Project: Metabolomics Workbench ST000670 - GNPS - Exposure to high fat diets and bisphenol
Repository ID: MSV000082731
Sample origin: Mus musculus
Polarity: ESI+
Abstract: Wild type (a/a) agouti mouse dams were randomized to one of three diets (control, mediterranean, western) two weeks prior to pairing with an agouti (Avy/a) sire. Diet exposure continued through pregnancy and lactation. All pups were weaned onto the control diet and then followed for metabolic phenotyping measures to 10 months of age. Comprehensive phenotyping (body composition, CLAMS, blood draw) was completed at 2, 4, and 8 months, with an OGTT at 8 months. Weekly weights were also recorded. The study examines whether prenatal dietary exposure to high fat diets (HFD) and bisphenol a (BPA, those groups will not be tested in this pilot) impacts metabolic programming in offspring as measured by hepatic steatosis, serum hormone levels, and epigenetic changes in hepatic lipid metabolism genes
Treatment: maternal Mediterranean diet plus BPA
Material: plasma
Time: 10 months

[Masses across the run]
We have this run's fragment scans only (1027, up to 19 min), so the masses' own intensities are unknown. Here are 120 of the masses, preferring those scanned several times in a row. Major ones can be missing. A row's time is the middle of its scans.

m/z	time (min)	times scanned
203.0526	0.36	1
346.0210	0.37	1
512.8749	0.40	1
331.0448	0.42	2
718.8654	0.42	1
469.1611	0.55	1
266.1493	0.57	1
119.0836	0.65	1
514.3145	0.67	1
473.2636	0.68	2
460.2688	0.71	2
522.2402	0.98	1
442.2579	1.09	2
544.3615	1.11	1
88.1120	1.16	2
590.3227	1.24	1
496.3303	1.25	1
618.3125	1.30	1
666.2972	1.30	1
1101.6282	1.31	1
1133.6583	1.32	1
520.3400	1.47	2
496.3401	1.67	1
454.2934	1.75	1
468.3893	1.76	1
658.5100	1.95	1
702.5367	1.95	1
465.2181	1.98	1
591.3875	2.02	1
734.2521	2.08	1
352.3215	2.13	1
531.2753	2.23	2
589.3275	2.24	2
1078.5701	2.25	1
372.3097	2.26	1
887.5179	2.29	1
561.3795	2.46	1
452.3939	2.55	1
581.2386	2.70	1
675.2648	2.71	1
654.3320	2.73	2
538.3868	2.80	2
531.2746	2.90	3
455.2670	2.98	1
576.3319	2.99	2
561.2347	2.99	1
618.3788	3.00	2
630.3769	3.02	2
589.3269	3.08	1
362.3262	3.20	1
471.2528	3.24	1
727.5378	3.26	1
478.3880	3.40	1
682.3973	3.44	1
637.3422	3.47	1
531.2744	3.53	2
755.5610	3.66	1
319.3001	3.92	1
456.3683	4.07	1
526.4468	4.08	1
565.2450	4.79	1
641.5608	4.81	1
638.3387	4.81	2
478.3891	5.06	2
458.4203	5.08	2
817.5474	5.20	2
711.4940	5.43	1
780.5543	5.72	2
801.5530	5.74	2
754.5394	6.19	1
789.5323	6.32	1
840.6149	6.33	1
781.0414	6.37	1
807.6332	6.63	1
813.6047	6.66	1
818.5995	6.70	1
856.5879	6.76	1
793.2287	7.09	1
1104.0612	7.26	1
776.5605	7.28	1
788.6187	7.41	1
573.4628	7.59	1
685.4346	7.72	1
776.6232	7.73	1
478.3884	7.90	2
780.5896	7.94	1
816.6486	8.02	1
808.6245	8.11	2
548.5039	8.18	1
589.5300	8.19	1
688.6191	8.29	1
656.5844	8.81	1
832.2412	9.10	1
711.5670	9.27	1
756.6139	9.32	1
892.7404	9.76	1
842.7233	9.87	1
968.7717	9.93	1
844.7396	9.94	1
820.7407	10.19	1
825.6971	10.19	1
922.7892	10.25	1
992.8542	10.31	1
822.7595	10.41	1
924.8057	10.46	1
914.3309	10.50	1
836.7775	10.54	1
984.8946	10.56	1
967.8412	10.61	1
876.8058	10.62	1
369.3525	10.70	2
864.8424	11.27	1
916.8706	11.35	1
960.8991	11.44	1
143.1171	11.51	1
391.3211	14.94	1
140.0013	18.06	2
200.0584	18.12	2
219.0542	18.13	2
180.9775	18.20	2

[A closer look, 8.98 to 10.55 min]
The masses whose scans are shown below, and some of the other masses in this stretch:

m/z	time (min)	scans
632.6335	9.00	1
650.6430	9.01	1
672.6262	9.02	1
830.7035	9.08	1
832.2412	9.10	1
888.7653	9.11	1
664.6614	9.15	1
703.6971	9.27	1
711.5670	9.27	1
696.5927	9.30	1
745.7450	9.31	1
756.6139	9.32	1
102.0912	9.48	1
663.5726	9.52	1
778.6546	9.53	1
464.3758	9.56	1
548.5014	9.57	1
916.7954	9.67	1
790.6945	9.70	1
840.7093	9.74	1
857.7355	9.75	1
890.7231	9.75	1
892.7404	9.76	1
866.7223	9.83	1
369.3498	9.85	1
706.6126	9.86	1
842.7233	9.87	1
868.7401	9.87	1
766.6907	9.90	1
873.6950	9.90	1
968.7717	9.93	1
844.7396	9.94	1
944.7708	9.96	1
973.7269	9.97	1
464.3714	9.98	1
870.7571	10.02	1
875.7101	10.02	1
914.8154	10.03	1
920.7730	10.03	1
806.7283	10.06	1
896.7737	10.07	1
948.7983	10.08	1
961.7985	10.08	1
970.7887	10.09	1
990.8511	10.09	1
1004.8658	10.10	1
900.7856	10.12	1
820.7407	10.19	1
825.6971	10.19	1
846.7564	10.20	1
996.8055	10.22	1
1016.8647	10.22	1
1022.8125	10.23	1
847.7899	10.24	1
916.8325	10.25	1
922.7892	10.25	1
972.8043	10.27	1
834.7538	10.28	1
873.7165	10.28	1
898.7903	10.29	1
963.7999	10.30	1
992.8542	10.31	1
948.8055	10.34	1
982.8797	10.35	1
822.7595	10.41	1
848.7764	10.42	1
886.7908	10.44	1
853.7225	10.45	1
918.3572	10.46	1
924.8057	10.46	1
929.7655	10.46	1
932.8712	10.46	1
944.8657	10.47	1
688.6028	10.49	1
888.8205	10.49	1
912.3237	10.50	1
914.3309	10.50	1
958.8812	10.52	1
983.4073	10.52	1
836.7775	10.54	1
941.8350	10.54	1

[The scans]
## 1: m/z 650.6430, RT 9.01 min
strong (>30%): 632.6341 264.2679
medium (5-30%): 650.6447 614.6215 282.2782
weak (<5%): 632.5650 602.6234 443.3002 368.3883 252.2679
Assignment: Fragments: 632.6341 C42H82NO2+, 614.6215 C42H80NO+, 282.2782 C18H36NO+, 264.2679 C18H34N+. Cer 18:1;O2/24:0, C42H83NO3, [M+H]+; ceramide by its class-specific fragments. Double-bond positions are not determined.

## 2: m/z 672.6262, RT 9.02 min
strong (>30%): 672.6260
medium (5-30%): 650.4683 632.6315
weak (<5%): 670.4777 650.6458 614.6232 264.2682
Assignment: Comes out with scan 1, and the two masses fit one molecule, C42H83NO3, as [M+H]+ there and [M+Na]+ here. So this ion is probably C42H83NNaO3+.

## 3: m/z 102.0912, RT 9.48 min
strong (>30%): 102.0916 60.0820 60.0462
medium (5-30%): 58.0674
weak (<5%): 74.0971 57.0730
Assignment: Best ion formula, uncertain: C5H12NO+.

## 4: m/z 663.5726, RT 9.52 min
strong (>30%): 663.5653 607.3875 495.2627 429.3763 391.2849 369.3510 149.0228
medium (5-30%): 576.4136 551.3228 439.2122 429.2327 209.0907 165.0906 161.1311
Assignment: Fragments: 429.3763 C29H49O2+, 369.3510 C27H45+, 149.0228 C8H5O3+. Likely formula C45H74O3 ([M+H]+, ion C45H75O3+).

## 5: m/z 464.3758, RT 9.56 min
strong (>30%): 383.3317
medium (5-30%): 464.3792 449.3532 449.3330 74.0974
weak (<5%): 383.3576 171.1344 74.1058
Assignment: Candidate ion formulas, none certain: C28H50NO4+ 0.47. By mass alone: 74.0974 C4H12N+.

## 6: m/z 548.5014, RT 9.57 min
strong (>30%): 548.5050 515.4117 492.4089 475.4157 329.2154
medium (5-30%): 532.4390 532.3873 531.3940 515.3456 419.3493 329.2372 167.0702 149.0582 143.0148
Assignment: Ion formula C35H66NO3+; adduct and structure open. A better scan would help confirm this. Much of the strong signal is not assigned to this ion.

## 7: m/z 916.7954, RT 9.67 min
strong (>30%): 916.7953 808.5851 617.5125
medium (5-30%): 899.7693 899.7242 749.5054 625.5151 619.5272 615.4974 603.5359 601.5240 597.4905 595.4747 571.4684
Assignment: Peaks explained: 899.7693 C57H103O7+, 617.5125 C39H69O5+, 615.4974 C39H67O5+, 603.5359 C39H71O4+. Best ion formula, uncertain: C57H106NO7+.

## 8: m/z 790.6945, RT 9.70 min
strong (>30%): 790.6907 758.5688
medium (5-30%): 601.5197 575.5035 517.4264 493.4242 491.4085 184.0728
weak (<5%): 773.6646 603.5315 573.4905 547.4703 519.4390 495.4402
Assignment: Assigned ions: 493.4242 C31H57O4+, 491.4085 C31H55O4+. Level 3: TG 46:3 | C49H88O6 | [M+NH4]+.

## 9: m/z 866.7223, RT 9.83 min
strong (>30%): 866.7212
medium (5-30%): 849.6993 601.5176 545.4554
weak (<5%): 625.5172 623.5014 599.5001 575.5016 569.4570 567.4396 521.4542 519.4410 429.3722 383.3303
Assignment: Fragment formulas: 849.6993 C55H93O6+, 601.5176 C39H69O4+. Lipid: TG 52:7 (C55H92O6, [M+NH4]+). Sum composition; the individual chains are not resolved.

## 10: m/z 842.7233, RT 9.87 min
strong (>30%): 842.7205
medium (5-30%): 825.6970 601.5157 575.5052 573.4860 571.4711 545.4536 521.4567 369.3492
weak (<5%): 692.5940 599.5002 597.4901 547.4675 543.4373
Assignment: Fragment formulas: 575.5052 C37H67O4+, 521.4567 C33H61O4+. Lipid: TG 50:5 (C53H92O6, [M+NH4]+).

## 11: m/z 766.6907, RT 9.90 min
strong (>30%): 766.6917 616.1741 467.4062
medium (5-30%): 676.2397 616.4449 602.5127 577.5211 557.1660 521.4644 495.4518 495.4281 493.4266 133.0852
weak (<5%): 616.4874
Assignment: Fragment formulas: 577.5211 C37H69O4+, 493.4266 C31H57O4+, 467.4062 C29H55O4+. Level 3: TG 44:1 | C47H88O6 | [M+NH4]+. Only the total of carbons and double bonds is known.

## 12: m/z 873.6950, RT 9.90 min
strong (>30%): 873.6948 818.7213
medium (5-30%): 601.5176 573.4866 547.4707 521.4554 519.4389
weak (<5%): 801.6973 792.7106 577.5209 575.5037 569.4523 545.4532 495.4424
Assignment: Best ion formula, uncertain: C55H94NaO6+.

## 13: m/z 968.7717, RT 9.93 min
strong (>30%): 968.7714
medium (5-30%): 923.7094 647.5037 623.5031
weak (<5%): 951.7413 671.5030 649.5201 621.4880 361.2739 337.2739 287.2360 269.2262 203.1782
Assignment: Fragments: 951.7413 C63H99O6+, 923.7094 C61H95O6+, 671.5030 C45H67O4+, 647.5037 C43H67O4+, 623.5031 C41H67O4+, 337.2739 C21H37O3+. Level 3: TG 60:12 | C63H98O6 | [M+NH4]+. Sum composition; the individual chains are not resolved.

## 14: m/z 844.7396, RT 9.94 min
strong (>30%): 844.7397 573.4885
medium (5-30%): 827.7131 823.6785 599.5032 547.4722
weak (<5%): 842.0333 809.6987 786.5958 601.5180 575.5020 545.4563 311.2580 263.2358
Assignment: Assigned product ions: 573.4885 C37H65O4+, 547.4722 C35H63O4+. triacylglycerol; TG 50:4; C53H94O6; [M+NH4]+.

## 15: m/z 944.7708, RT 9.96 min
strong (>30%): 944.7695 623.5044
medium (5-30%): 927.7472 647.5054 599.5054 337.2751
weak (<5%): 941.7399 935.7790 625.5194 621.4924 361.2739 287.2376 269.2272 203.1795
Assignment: Fragments: 927.7472 C61H99O6+, 647.5054 C43H67O4+, 623.5044 C41H67O4+. triacylglycerol; TG 58:10; C61H98O6; [M+NH4]+. Sum composition; the individual chains are not resolved.

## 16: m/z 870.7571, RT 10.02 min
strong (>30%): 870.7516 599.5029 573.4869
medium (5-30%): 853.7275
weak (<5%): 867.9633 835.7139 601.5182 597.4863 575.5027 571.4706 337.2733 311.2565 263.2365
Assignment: Assigned ions: 853.7275 C55H97O6+, 599.5029 C39H67O4+, 575.5027 C37H67O4+, 573.4869 C37H65O4+, 571.4706 C37H63O4+. Lipid: TG 52:5 (C55H96O6, [M+NH4]+).

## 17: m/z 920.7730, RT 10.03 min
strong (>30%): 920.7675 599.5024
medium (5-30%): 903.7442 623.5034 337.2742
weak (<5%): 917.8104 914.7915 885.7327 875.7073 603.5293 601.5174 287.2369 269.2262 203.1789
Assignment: Peaks explained: 903.7442 C59H99O6+, 623.5034 C41H67O4+, 599.5024 C39H67O4+. triacylglycerol; TG 56:8; C59H98O6; [M+NH4]+. Only the total of carbons and double bonds is known.

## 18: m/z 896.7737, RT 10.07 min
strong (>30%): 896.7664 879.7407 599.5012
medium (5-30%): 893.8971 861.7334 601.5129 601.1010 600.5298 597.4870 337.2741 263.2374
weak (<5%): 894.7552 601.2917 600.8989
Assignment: Lipid: TG 54:6 (C57H98O6, [M+NH4]+).

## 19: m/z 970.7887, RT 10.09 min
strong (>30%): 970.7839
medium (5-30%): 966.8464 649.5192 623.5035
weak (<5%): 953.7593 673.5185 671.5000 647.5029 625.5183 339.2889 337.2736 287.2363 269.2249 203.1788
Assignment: Assigned ions: 953.7593 C63H101O6+, 673.5185 C45H69O4+, 649.5192 C43H69O4+, 625.5183 C41H69O4+, 623.5035 C41H67O4+, 337.2736 C21H37O3+. Level 3: TG 60:11 | C63H100O6 | [M+NH4]+. Sum composition; the individual chains are not resolved.

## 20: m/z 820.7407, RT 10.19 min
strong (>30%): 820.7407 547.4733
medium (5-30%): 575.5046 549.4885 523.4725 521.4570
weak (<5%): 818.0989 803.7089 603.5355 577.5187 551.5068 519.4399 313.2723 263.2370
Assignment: Assigned ions: 577.5187 C37H69O4+, 575.5046 C37H67O4+, 549.4885 C35H65O4+, 547.4733 C35H63O4+, 523.4725 C33H63O4+, 521.4570 C33H61O4+. Lipid: TG 48:2 (C51H94O6, [M+NH4]+). Only the total of carbons and double bonds is known.

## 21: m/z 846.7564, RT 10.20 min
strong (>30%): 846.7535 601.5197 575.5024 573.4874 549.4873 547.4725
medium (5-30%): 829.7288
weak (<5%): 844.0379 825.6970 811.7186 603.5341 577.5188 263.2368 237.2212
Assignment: Assigned ions: 575.5024 C37H67O4+, 573.4874 C37H65O4+, 549.4873 C35H65O4+. Lipid: TG 50:3 (C53H96O6, [M+NH4]+). Sum composition; the individual chains are not resolved.

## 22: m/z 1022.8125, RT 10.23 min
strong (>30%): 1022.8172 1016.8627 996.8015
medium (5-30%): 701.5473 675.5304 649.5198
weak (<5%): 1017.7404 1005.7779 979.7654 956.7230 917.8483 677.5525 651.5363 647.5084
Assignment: Best ion formula, uncertain: C67H108NO6+. A better scan would help confirm this. (p = 0.71)

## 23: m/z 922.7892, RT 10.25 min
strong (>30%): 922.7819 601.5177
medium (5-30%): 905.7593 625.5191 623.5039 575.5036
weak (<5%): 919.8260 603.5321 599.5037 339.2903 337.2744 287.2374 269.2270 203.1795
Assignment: Fragments: 905.7593 C59H101O6+, 625.5191 C41H69O4+, 623.5039 C41H67O4+, 601.5177 C39H69O4+. Level 3: TG 56:7 | C59H100O6 | [M+NH4]+. Only the total of carbons and double bonds is known.

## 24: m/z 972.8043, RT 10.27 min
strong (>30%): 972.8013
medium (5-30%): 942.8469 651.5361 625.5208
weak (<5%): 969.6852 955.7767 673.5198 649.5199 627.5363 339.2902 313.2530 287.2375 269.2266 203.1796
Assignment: Assigned product ions: 955.7767 C63H103O6+, 673.5198 C45H69O4+, 651.5361 C43H71O4+, 649.5199 C43H69O4+, 625.5208 C41H69O4+, 339.2902 C21H39O3+. Lipid: TG 60:10 (C63H102O6, [M+NH4]+). Sum composition; the individual chains are not resolved.

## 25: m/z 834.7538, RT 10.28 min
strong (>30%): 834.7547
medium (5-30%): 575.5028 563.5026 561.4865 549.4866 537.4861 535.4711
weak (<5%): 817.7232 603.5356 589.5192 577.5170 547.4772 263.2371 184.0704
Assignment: Fragment formulas: 575.5028 C37H67O4+, 561.4865 C36H65O4+. [M+NH4]+ of TG 49:2, C52H96O6 (rule-based lipid annotation). Sum composition; the individual chains are not resolved.

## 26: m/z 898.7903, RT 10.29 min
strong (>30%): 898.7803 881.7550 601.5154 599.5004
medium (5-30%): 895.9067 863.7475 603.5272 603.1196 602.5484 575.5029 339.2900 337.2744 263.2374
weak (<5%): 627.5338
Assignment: [M+NH4]+ of TG 54:5, C57H100O6 (rule-based lipid annotation).

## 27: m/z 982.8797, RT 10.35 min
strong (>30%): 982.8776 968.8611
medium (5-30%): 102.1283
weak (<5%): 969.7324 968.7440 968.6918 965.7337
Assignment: Best ion formula, uncertain: C63H116NO6+. A better scan would help confirm this. (p = 0.73)

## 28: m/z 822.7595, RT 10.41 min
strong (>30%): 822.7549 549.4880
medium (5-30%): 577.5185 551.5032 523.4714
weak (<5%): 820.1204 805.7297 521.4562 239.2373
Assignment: Fragment formulas: 577.5185 C37H69O4+, 551.5032 C35H67O4+, 549.4880 C35H65O4+, 523.4714 C33H63O4+. [M+NH4]+ of TG 48:1, C51H96O6 (rule-based lipid annotation).

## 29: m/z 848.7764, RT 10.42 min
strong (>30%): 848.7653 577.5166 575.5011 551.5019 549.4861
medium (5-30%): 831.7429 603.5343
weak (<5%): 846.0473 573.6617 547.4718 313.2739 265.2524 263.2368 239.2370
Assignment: Assigned ions: 575.5011 C37H67O4+, 551.5019 C35H67O4+, 549.4861 C35H65O4+. Lipid: TG 50:2 (C53H98O6, [M+NH4]+).

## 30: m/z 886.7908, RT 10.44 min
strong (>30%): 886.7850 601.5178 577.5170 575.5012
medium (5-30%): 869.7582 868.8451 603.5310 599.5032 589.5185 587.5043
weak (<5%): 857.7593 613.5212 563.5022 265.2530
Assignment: Assigned product ions: 601.5178 C39H69O4+, 589.5185 C38H69O4+, 577.5170 C37H69O4+, 575.5012 C37H67O4+. Lipid: TG 53:4 (C56H100O6, [M+NH4]+). Sum composition; the individual chains are not resolved.

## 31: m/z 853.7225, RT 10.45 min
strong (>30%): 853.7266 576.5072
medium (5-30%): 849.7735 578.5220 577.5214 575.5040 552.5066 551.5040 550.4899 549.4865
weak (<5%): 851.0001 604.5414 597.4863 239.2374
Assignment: Best ion formula, uncertain: C53H98NaO6+.

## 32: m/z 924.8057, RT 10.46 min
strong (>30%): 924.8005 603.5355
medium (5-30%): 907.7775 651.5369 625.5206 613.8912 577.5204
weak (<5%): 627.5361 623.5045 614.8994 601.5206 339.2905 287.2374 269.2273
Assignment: Peaks explained: 907.7775 C59H103O6+, 625.5206 C41H69O4+, 603.5355 C39H71O4+, 577.5204 C37H69O4+. Level 3: TG 56:6 | C59H102O6 | [M+NH4]+. Sum composition; the individual chains are not resolved.

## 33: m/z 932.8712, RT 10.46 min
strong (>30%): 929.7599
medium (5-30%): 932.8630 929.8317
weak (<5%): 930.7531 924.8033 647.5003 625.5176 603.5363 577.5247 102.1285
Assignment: Best ion formula, uncertain: C59H114NO6+. A better scan would help confirm this. Much of the strong signal is not assigned to this ion.

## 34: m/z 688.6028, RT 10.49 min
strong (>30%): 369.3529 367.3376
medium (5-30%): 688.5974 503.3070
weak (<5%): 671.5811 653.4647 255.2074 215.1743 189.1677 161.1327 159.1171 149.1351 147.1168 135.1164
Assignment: Peaks explained: 369.3529 C27H45+, 367.3376 C27H43+, 147.1168 C11H15+. CE 20:5, C47H74O2, [M+NH4]+; cholesteryl ester by its class-specific fragments.

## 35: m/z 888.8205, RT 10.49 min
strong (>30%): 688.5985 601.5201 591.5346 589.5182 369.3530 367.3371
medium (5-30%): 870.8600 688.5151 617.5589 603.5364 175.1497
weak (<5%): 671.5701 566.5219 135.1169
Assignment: Best ion formula, uncertain: C57H107O6+.

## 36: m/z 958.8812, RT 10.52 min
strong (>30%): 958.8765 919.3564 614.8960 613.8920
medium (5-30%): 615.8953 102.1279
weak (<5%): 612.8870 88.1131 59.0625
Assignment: Best ion formula, uncertain: C61H116NO6+. Much of the strong signal is not assigned to this ion.

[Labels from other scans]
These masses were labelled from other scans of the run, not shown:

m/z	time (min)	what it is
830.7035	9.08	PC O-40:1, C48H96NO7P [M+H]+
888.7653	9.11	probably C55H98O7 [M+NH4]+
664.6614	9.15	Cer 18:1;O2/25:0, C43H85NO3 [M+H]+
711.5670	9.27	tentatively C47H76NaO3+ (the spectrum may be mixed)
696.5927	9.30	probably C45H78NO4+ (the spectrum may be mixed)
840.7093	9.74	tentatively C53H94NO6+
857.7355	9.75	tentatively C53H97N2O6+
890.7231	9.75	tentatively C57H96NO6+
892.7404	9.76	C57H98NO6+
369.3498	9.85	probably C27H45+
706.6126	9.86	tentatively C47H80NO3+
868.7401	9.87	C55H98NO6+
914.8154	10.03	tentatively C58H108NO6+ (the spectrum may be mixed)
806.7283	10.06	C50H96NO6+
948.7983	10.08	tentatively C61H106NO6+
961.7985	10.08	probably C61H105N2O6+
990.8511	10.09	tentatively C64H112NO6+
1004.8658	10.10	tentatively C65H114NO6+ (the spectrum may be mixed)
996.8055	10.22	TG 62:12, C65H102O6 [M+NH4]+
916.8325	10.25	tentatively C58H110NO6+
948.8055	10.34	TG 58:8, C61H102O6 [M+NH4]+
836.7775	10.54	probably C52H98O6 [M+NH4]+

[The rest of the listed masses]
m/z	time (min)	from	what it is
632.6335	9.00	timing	probably [M+H-H2O]+ of the molecule that gives 650.6430 (Cer 18:1;O2/24:0)
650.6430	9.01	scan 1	Cer 18:1;O2/24:0, C42H83NO3 [M+H]+
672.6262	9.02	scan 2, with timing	probably [M+Na]+ of the molecule that gives 650.6430 (Cer 18:1;O2/24:0)
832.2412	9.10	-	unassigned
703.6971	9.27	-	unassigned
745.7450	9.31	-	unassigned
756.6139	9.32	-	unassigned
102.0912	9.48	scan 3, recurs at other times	tentatively C5H12NO+ (perhaps background, or a peak's tail)
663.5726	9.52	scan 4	probably C45H74O3 [M+H]+
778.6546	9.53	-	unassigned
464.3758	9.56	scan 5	unassigned
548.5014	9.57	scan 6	probably C35H66NO3+ (the spectrum may be mixed)
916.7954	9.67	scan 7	tentatively C57H106NO7+
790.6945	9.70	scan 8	TG 46:3, C49H88O6 [M+NH4]+
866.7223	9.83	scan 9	TG 52:7, C55H92O6 [M+NH4]+
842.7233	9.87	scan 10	TG 50:5, C53H92O6 [M+NH4]+
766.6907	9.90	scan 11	TG 44:1, C47H88O6 [M+NH4]+
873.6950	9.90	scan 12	tentatively C55H94NaO6+
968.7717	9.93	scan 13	TG 60:12, C63H98O6 [M+NH4]+
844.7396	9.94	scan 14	TG 50:4, C53H94O6 [M+NH4]+
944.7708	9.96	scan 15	TG 58:10, C61H98O6 [M+NH4]+
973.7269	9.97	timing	probably [M+Na]+ of the molecule that gives 968.7717 (TG 60:12)
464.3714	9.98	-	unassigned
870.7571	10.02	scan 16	TG 52:5, C55H96O6 [M+NH4]+
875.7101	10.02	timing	probably [M+Na]+ of the molecule that gives 870.7571 (TG 52:5)
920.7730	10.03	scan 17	TG 56:8, C59H98O6 [M+NH4]+
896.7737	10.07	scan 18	TG 54:6, C57H98O6 [M+NH4]+
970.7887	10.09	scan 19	TG 60:11, C63H100O6 [M+NH4]+
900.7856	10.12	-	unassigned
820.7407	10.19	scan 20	TG 48:2, C51H94O6 [M+NH4]+
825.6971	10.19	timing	probably [M+Na]+ of the molecule that gives 820.7407 (TG 48:2)
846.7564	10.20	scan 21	TG 50:3, C53H96O6 [M+NH4]+
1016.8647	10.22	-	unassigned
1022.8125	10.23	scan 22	tentatively C67H108NO6+
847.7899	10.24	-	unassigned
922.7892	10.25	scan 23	TG 56:7, C59H100O6 [M+NH4]+
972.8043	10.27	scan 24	TG 60:10, C63H102O6 [M+NH4]+
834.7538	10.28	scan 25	TG 49:2, C52H96O6 [M+NH4]+
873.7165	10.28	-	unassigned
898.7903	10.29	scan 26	TG 54:5, C57H100O6 [M+NH4]+
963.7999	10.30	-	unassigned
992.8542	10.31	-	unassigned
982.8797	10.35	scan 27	tentatively C63H116NO6+
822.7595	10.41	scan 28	TG 48:1, C51H96O6 [M+NH4]+
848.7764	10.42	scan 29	TG 50:2, C53H98O6 [M+NH4]+
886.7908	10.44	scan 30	TG 53:4, C56H100O6 [M+NH4]+
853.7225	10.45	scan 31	tentatively C53H98NaO6+
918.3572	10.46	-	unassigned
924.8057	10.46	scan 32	TG 56:6, C59H102O6 [M+NH4]+
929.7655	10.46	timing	probably [M+Na]+ of the molecule that gives 924.8057 (TG 56:6)
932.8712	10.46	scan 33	tentatively C59H114NO6+ (the spectrum may be mixed)
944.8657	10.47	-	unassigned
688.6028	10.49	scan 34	CE 20:5, C47H74O2 [M+NH4]+
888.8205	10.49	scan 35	perhaps an isotope peak of C57H107O6+
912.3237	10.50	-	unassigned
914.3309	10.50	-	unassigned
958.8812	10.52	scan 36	tentatively C61H116NO6+ (the spectrum may be mixed)
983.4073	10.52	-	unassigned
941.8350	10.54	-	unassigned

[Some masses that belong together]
- At 9.01 min, 3 masses probably come from one molecule, Cer 18:1;O2/24:0 (C42H83NO3): 650.6430 [M+H]+, 672.6262 [M+Na]+ and 632.6335 [M+H-H2O]+.
- At 9.93 min, 2 masses probably come from one molecule, TG 60:12 (C63H98O6): 968.7717 [M+NH4]+ and 973.7269 [M+Na]+.
- At 10.02 min, 2 masses probably come from one molecule, TG 52:5 (C55H96O6): 870.7571 [M+NH4]+ and 875.7101 [M+Na]+.
- At 10.19 min, 2 masses probably come from one molecule, TG 48:2 (C51H94O6): 820.7407 [M+NH4]+ and 825.6971 [M+Na]+.
- At 10.46 min, 2 masses probably come from one molecule, TG 56:6 (C59H102O6): 924.8057 [M+NH4]+ and 929.7655 [M+Na]+.